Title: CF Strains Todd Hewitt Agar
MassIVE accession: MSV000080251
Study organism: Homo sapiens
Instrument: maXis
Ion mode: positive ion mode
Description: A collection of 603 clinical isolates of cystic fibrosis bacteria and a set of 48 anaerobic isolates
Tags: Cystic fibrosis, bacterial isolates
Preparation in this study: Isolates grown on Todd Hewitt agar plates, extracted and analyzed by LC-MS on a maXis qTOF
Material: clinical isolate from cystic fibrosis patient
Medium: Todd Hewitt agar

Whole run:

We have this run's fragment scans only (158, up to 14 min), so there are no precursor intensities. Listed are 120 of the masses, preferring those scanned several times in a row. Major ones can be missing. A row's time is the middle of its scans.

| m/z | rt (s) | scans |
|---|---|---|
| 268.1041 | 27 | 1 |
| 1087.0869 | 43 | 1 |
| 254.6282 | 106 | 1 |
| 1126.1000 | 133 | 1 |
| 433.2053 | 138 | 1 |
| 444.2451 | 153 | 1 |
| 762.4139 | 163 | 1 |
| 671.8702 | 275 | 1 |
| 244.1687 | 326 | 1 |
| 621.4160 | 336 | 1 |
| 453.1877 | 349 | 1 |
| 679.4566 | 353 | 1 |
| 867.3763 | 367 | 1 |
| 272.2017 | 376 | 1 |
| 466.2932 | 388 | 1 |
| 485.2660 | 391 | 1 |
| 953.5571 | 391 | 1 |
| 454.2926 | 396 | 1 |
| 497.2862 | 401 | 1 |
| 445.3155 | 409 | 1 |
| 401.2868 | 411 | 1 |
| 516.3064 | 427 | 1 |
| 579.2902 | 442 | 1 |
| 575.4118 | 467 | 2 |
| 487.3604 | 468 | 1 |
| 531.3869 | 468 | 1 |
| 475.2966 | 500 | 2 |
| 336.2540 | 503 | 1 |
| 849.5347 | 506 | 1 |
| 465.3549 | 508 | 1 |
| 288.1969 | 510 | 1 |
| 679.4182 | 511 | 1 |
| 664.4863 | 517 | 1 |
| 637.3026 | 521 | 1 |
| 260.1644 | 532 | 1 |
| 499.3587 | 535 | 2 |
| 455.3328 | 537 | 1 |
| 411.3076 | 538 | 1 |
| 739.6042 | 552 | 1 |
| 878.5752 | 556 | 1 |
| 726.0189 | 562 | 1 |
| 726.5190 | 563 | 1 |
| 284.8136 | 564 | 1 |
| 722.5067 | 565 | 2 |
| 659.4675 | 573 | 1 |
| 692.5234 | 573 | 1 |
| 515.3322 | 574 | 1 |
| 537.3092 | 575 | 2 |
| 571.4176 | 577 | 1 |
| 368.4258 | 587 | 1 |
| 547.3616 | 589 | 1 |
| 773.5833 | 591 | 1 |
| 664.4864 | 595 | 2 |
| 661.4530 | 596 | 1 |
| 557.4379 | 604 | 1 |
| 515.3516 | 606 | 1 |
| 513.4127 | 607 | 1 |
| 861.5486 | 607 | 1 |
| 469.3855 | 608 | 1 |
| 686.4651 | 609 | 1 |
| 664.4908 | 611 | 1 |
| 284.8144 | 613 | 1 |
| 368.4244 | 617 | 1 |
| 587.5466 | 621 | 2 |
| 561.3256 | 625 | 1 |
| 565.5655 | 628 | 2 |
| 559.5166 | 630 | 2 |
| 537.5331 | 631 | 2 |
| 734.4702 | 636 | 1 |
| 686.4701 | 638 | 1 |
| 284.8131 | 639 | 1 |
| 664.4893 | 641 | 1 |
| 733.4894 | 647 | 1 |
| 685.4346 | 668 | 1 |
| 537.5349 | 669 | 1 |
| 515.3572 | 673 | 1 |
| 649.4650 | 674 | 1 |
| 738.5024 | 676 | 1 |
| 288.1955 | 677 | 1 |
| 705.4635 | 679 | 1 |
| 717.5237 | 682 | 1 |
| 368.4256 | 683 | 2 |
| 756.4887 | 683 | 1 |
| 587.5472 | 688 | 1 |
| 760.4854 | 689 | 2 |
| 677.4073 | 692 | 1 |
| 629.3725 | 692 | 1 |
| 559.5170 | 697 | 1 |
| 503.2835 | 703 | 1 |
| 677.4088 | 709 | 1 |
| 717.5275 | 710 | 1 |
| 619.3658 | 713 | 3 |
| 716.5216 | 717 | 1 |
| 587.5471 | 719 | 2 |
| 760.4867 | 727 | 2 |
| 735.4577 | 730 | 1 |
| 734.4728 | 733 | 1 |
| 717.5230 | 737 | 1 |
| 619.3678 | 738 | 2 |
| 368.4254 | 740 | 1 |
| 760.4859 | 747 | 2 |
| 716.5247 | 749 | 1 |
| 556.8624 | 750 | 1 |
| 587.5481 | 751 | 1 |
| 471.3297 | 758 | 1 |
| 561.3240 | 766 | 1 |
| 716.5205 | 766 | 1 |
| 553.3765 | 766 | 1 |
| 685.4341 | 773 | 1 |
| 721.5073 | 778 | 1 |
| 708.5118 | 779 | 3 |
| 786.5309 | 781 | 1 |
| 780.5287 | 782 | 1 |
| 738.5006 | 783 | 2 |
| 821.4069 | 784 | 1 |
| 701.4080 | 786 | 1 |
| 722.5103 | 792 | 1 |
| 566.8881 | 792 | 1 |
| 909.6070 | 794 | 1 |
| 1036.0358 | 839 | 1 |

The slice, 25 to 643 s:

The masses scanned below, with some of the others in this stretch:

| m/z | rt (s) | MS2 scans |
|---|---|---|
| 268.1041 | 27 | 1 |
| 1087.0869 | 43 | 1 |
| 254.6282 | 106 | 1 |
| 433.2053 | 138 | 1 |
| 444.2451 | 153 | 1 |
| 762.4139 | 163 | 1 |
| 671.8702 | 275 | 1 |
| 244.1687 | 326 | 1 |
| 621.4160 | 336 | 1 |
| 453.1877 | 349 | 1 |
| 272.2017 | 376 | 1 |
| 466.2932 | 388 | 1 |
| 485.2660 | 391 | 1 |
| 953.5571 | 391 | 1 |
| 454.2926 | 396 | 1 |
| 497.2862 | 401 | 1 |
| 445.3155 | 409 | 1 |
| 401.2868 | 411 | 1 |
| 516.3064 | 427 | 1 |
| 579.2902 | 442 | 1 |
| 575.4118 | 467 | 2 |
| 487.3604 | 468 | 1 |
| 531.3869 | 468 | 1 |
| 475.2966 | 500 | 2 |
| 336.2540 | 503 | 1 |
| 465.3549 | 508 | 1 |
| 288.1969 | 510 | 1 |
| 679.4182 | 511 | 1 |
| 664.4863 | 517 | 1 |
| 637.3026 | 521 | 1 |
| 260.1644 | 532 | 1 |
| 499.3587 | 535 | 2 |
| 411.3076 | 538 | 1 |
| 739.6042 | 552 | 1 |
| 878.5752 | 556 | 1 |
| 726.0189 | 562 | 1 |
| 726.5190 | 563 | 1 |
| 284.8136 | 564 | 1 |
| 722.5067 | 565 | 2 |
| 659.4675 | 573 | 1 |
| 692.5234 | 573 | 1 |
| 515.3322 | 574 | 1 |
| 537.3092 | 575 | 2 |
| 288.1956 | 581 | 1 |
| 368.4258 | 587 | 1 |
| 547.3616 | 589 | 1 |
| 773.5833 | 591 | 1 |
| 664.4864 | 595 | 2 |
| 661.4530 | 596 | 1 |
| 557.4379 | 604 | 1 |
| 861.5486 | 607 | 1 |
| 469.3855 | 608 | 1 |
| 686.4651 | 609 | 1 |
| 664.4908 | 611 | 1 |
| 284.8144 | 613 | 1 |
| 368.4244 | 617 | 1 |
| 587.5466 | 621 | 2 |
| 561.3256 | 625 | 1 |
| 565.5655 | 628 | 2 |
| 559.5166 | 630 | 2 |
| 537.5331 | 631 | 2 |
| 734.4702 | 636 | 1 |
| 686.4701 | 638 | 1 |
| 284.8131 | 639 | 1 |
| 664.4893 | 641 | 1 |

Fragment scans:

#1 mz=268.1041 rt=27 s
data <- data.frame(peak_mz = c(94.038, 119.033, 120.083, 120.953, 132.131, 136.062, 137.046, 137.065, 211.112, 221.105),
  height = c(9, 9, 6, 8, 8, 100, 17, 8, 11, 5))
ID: [M+H]+ of C10H13N5O4, probably Adenosine, Nc1ncnc2c1ncn2C1OC(CO)C(O)C1O. (p = 0.82). Class: Purine nucleosides.
Ranked candidates for C10H13N5O4 [M+H]+:
Adenosine, Nc1ncnc2c1ncn2C1OC(CO)C(O)C1O, p=82%
none of these, p=18%
Assigned peaks:
m/z 94.038 C4H4N3+
m/z 119.033 C4H7O4+

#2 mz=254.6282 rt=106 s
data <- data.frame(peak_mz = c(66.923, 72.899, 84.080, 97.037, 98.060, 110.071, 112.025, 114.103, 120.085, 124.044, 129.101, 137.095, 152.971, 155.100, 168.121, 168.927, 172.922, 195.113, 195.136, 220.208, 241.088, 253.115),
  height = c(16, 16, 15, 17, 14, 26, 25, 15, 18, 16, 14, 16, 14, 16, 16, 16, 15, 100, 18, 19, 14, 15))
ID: No annotation.

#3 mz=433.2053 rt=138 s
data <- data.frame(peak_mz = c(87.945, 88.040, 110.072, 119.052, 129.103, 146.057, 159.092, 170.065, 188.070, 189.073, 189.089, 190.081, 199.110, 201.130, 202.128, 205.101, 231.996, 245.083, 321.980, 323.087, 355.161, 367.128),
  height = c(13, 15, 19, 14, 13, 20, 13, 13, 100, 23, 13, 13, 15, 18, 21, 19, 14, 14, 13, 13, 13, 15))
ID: By mass alone: 129.103 C6H13N2O+, 88.040 C3H6NO2+.

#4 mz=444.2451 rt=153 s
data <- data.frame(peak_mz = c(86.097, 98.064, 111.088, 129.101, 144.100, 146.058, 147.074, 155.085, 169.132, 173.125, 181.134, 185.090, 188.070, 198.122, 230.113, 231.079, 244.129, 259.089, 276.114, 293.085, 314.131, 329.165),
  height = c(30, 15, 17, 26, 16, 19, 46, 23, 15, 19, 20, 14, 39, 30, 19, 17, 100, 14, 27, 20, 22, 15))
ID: By mass alone: 155.085 C12H11+, 86.097 C5H12N+. Commonly read as 86.097 (leucine or isoleucine immonium), though other structures fit.

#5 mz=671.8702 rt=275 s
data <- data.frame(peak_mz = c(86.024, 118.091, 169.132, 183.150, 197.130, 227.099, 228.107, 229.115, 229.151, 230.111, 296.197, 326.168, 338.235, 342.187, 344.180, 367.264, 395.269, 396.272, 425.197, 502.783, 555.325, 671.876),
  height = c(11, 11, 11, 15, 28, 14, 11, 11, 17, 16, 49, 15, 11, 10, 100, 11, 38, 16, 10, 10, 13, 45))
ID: By mass alone: 86.024 C3H4NO2+.

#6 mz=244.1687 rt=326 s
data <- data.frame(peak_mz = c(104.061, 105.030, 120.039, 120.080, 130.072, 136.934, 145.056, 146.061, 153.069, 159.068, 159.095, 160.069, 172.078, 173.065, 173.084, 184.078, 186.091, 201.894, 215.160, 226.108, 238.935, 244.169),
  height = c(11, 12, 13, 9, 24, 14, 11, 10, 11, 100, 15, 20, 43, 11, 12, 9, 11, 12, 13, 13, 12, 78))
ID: Likely formula C16H21NO ([M+H]+, ion C16H22NO+). Some main peaks are unassigned, so the spectrum may be mixed.

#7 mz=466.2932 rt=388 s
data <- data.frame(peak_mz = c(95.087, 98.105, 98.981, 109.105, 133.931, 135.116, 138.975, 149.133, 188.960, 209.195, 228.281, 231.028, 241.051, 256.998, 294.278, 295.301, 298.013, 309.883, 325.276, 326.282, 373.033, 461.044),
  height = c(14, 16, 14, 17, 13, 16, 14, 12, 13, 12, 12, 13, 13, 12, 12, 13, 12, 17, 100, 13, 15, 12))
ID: Level 3: LPE 17:1 | C22H44NO7P | [M+H]+.
Assigned peaks:
m/z 135.116 C10H15+
m/z 149.133 C11H17+
m/z 294.278 C19H36NO+

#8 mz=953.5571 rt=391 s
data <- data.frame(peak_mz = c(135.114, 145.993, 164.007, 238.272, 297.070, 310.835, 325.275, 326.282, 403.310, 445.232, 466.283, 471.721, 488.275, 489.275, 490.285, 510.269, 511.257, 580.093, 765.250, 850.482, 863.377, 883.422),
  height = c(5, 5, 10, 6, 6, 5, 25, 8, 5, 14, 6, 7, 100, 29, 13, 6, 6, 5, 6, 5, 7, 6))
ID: Elutes with scan 7, and together they fit one molecule, C22H44NO7P, as [M+H]+ there and [2M+Na]+ here. Likely the lipid LPE 17:1 (C22H44NO7P, [2M+Na]+). Another ion of the same compound would help confirm this. (p = 0.82).
Assigned peaks:
m/z 164.007 C2H8NNaO4P+

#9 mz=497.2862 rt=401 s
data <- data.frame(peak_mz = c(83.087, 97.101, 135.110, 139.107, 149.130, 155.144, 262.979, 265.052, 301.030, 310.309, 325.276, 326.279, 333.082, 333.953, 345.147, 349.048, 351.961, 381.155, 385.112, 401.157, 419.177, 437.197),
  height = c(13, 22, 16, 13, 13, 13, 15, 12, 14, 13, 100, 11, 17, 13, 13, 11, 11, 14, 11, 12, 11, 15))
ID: Ion formula probably C23H46O9P+. Some main peaks are unassigned, so the spectrum may be mixed.

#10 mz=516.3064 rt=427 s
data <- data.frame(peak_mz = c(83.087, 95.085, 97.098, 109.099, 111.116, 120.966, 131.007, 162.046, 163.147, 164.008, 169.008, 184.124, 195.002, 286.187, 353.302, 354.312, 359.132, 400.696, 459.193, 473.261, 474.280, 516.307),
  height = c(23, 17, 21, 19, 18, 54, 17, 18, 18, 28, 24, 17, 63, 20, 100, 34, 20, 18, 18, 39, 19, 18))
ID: Likely the lipid LPE 19:1 (C24H48NO7P, [M+Na]+).

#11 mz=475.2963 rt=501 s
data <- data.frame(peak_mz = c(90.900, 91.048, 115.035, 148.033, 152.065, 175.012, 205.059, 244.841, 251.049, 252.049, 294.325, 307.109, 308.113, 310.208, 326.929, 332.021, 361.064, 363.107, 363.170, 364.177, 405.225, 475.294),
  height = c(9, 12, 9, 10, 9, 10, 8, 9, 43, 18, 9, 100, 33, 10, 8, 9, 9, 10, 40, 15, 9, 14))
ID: Ion formula probably C28H44O4P+. (p = 0.58). Class: Organic phosphoric acids and derivatives.
Ranked candidates for C28H43O4P [M+H]+:
bis(2,4-ditert-butylphenyl) hydrogen phosphate, CC(C)(C)c1ccc(OP(=O)(O)Oc2ccc(C(C)(C)C)cc2C(C)(C)C)c(C(C)(C)C)c1, p=20%
CC(C)(C)CC(C)(C)c1ccc(OP(=O)(O)Oc2ccc(C(C)(C)CC(C)(C)C)cc2)cc1, p=17%
none of these, p=63%
Assigned peaks:
m/z 307.109 C16H20O4P+
m/z 363.170 C20H28O4P+
m/z 475.294 C28H44O4P+ (precursor)

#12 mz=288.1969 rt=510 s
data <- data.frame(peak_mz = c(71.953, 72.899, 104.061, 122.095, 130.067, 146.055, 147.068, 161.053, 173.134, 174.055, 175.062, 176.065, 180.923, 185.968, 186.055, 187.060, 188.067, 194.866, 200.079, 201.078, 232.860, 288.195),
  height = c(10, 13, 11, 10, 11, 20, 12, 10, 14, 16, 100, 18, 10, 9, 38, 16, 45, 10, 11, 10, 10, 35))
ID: Ion formula probably C18H26NO2+.

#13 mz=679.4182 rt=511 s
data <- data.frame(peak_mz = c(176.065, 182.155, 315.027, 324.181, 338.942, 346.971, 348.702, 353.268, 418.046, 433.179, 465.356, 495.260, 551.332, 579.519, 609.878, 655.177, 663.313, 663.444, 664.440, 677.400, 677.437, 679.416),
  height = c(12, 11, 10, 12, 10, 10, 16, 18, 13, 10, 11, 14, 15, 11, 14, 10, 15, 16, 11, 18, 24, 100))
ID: Ion formula probably C39H60NaO8+. Another ion of the same compound would help confirm this.

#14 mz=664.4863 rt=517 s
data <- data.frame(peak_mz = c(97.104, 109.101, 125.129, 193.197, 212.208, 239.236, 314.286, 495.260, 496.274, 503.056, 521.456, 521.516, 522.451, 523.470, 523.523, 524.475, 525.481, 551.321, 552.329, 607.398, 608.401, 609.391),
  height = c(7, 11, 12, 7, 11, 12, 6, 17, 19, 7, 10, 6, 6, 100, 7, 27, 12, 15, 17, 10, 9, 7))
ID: Ion formula probably C35H71NO8P+. (p = 0.75). Class: Glycerophospholipids.
Assigned peaks:
m/z 109.101 C8H13+
m/z 239.236 C16H31O+
m/z 521.456 C33H61O4+
m/z 522.451 C32H60NO4+
m/z 523.470 C33H63O4+

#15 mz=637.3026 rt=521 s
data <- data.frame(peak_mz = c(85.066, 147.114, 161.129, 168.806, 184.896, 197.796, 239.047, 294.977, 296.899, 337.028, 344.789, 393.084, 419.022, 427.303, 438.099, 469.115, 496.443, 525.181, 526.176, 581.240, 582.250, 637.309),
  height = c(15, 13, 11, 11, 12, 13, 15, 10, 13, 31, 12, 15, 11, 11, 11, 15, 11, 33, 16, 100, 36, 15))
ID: Ion formula probably C23H46N6NaO13+. (p = 0.69).
Ranked candidates for C23H46N6O13 [M+Na]+:
Neomycin, NCC1OC(OC2C(CO)OC(OC3C(O)C(N)CC(N)C3OC3OC(CN)C(O)C(O)C3N)C2O)C(N)C(O)C1O, p=25%
none of these, p=75%
Assigned peaks:
m/z 469.115 C11H22N6NaO13+
m/z 581.240 C19H38N6NaO13+ loss of C4H8

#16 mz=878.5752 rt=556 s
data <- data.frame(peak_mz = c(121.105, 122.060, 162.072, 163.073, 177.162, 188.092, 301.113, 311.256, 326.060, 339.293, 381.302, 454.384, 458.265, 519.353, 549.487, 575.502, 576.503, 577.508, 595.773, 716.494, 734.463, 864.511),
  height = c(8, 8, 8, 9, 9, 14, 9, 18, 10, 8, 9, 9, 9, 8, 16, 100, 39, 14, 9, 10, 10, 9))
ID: Likely the lipid PI 36:3 (C45H81O13P, [M+NH4]+). (p = 0.75).
Assigned peaks:
m/z 188.092 C8H14NO4+
m/z 311.256 C19H35O3+
m/z 454.384 C27H52NO4+
m/z 519.353 C27H51O9+
m/z 549.487 C35H65O4+
m/z 575.502 C37H67O4+

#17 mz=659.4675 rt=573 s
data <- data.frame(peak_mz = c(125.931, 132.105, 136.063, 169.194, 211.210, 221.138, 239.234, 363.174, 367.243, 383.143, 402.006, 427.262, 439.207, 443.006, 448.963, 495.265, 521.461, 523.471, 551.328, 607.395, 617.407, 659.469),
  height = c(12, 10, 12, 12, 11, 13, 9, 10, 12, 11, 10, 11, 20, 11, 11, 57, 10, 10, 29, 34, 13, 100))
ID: Ion formula probably C34H68NaO10+. Another ion of the same compound would help confirm this. Some main peaks are unassigned, so the spectrum may be mixed.

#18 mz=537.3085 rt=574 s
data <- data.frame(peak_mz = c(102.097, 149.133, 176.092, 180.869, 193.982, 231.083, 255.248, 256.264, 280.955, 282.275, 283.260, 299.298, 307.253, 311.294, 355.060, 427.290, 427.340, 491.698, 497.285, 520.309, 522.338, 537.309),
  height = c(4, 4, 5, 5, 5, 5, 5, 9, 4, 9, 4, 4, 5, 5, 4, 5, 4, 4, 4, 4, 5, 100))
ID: Ion formula probably C31H47NaO4P+. Another ion of the same compound would help confirm this.

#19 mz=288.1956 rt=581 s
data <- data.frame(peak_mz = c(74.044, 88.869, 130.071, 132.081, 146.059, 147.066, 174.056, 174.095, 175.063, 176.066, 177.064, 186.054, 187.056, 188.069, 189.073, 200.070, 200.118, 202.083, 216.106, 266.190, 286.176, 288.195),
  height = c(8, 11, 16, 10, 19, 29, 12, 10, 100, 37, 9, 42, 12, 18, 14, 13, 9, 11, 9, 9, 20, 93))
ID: Composition C18H26NO2+; not identified further.

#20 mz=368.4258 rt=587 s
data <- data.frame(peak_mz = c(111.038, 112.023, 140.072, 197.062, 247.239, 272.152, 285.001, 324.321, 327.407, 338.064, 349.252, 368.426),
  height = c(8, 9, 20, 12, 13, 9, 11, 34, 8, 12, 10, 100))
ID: Ion formula probably C25H54N+.

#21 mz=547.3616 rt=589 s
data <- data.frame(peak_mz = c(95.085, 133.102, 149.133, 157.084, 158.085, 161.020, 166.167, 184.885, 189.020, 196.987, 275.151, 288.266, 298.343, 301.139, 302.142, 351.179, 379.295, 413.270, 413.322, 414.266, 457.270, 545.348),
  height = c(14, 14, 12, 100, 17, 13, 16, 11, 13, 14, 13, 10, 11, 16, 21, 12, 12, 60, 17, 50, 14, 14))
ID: Ion formula probably C32H51O7+.

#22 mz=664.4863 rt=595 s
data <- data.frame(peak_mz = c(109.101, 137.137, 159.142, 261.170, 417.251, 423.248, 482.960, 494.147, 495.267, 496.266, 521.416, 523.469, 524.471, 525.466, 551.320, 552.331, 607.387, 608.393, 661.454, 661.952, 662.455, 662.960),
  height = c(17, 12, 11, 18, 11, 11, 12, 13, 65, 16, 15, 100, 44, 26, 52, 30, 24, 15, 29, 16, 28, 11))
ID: A weak lead: PE 30:0, C35H70NO8P, [M+H]+. Some main peaks are unassigned, so the spectrum may be mixed.

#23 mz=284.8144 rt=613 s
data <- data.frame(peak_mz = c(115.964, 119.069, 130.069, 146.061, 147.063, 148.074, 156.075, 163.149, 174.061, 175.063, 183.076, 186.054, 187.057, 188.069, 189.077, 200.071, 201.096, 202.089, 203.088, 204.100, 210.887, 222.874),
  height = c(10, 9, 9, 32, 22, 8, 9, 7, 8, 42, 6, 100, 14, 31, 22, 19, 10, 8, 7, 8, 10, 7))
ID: No annotation.

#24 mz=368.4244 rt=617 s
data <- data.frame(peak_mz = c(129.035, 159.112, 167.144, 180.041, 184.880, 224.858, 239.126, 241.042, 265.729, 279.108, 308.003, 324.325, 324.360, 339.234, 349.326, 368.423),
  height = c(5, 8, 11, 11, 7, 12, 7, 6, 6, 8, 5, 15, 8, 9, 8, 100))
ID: Ion formula probably C25H54N+. A better scan would help confirm this.

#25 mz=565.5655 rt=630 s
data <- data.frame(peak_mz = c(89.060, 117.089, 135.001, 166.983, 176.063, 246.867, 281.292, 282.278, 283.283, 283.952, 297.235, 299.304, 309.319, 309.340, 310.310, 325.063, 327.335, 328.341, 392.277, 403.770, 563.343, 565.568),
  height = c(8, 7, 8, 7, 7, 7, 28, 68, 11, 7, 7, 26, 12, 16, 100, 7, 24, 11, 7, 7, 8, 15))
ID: [M+H]+ of C36H72N2O2; a weak lead is N-[2-(hexadecanoylamino)ethyl]octadecanamide, CCCCCCCCCCCCCCCCCC(=O)NCCNC(=O)CCCCCCCCCCCCCCC or something close to it. (p = 0.68).
Assigned peaks:
m/z 281.292 C18H37N2+
m/z 282.278 C18H36NO+
m/z 299.304 C18H39N2O+
m/z 310.310 C20H40NO+
m/z 327.335 C20H43N2O+
m/z 565.568 C36H73N2O2+ (precursor)

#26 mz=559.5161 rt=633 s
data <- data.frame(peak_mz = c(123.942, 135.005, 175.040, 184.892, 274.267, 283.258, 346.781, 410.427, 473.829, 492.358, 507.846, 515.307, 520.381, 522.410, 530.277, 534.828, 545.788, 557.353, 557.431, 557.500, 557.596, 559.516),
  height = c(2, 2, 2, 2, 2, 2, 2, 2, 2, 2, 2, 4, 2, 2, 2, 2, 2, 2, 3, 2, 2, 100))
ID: Ion formula probably C34H68N2NaO2+. Another ion of the same compound would help confirm this.

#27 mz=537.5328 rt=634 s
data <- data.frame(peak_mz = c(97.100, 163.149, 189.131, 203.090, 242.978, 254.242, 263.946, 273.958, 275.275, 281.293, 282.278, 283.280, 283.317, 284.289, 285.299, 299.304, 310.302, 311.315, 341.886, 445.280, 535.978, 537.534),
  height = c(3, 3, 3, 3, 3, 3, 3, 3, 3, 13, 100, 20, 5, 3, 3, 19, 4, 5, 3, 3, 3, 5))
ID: Ion formula probably C34H69N2O2+. A better scan would help confirm this. (p = 0.80).
Ranked candidates for C34H68N2O2 [M+H]+:
N-[2-(hexadecanoylamino)ethyl]hexadecanamide, CCCCCCCCCCCCCCCC(=O)NCCNC(=O)CCCCCCCCCCCCCCC, p=15%
none of these, p=85%
Assigned peaks:
m/z 281.293 C18H37N2+
m/z 282.278 C18H36NO+
m/z 299.304 C18H39N2O+
m/z 537.534 C34H69N2O2+ (precursor)

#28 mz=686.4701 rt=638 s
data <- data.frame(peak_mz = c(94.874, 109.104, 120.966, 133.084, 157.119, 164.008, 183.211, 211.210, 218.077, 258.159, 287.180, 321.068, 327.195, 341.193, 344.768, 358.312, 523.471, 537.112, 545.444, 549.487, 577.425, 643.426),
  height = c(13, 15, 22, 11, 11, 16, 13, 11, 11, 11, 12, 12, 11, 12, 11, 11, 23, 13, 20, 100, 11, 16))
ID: A weak lead: PE 30:0, C35H70NO8P, [M+Na]+. (p = 0.58).
Assigned peaks:
m/z 164.008 C2H8NNaO4P+
m/z 183.211 C13H27+
m/z 327.195 C21H27O3+
m/z 358.312 C24H40NO+
m/z 643.426 C33H65NaO8P+ loss of C2H5N

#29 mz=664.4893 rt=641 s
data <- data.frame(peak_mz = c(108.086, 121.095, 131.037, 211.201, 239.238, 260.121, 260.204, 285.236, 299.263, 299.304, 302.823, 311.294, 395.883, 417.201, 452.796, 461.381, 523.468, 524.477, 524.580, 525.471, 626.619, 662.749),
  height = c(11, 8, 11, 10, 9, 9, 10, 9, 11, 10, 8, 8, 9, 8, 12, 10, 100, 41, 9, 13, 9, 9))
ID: Comes out with scan 28, and the two masses fit one molecule, C35H70NO8P, as [M+Na]+ there and [M+H]+ here. phosphatidylethanolamine; PE 30:0; C35H70NO8P; [M+H]+.
Assigned peaks:
m/z 239.238 C16H31O+
m/z 311.294 C20H39O2+
m/z 523.468 C33H63O4+

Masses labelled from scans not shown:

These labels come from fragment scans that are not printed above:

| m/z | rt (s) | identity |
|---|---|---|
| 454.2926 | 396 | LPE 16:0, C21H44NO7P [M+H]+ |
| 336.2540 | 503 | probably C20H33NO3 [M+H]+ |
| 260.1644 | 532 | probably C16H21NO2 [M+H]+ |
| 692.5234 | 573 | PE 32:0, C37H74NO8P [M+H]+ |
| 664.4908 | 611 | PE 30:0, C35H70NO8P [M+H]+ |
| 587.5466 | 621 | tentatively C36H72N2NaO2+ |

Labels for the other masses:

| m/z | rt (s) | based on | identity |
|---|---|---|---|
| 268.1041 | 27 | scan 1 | likely Adenosine, C10H13N5O4 [M+H]+ |
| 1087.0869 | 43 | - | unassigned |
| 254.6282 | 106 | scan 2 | unassigned |
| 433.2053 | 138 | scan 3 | unassigned |
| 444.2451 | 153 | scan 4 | unassigned |
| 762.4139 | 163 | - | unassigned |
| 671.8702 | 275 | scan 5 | unassigned |
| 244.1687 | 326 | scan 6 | probably C16H21NO [M+H]+ (the spectrum may be mixed) |
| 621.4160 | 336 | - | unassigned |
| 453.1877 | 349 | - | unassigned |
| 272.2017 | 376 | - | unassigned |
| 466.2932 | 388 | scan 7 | LPE 17:1, C22H44NO7P [M+H]+ |
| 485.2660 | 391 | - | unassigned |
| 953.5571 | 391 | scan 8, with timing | probably [2M+Na]+ of the molecule that gives 466.2932 (LPE 17:1) |
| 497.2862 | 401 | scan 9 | tentatively C23H46O9P+ (the spectrum may be mixed) |
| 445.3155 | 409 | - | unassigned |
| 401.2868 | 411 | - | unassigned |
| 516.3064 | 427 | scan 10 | likely LPE 19:1, C24H48NO7P [M+Na]+ |
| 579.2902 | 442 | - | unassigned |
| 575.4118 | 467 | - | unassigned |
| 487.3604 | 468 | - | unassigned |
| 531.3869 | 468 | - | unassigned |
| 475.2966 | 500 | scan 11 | tentatively C28H44O4P+ |
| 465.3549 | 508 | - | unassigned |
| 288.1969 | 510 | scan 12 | tentatively C18H26NO2+ |
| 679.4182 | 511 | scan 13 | tentatively C39H60NaO8+ |
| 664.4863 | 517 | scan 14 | tentatively C35H71NO8P+ |
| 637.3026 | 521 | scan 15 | tentatively C23H46N6NaO13+ |
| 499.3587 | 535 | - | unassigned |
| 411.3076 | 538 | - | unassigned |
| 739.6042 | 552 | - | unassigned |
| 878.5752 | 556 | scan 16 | likely PI 36:3, C45H81O13P [M+NH4]+ |
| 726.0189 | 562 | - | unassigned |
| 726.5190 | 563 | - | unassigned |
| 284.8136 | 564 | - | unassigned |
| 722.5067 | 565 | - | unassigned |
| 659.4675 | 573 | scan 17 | tentatively C34H68NaO10+ (the spectrum may be mixed) |
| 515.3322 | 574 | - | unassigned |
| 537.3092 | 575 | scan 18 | tentatively C31H47NaO4P+ |
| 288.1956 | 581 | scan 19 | probably C18H26NO2+ |
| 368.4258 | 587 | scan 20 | tentatively C25H54N+ |
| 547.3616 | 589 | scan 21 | tentatively C32H51O7+ |
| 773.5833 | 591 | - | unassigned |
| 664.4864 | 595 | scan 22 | tentatively PE 30:0, C35H70NO8P [M+H]+ (the spectrum may be mixed) |
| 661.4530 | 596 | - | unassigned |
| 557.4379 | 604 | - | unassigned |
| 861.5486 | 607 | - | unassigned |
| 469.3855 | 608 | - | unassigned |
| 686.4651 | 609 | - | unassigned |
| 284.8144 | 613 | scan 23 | unassigned |
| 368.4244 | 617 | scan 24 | tentatively C25H54N+ |
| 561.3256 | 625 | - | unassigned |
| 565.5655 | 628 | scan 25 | tentatively N-[2-(hexadecanoylamino)ethyl]octadecanamide or an isomer, C36H72N2O2 [M+H]+, usually a lab contaminant |
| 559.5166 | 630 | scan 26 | tentatively C34H68N2NaO2+ |
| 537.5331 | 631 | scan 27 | tentatively C34H69N2O2+ |
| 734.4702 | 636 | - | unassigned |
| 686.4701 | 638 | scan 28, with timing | probably [M+Na]+ of the molecule that gives 664.4893 (PE 30:0) |
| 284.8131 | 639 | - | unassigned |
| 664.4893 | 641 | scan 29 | PE 30:0, C35H70NO8P [M+H]+ |

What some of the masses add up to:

- At 388 s, 2 masses probably come from one molecule, LPE 17:1 (C22H44NO7P): 466.2932 [M+H]+ and 953.5571 [2M+Na]+.
- At 641 s, 2 masses probably come from one molecule, PE 30:0 (C35H70NO8P): 664.4893 [M+H]+ and 686.4701 [M+Na]+.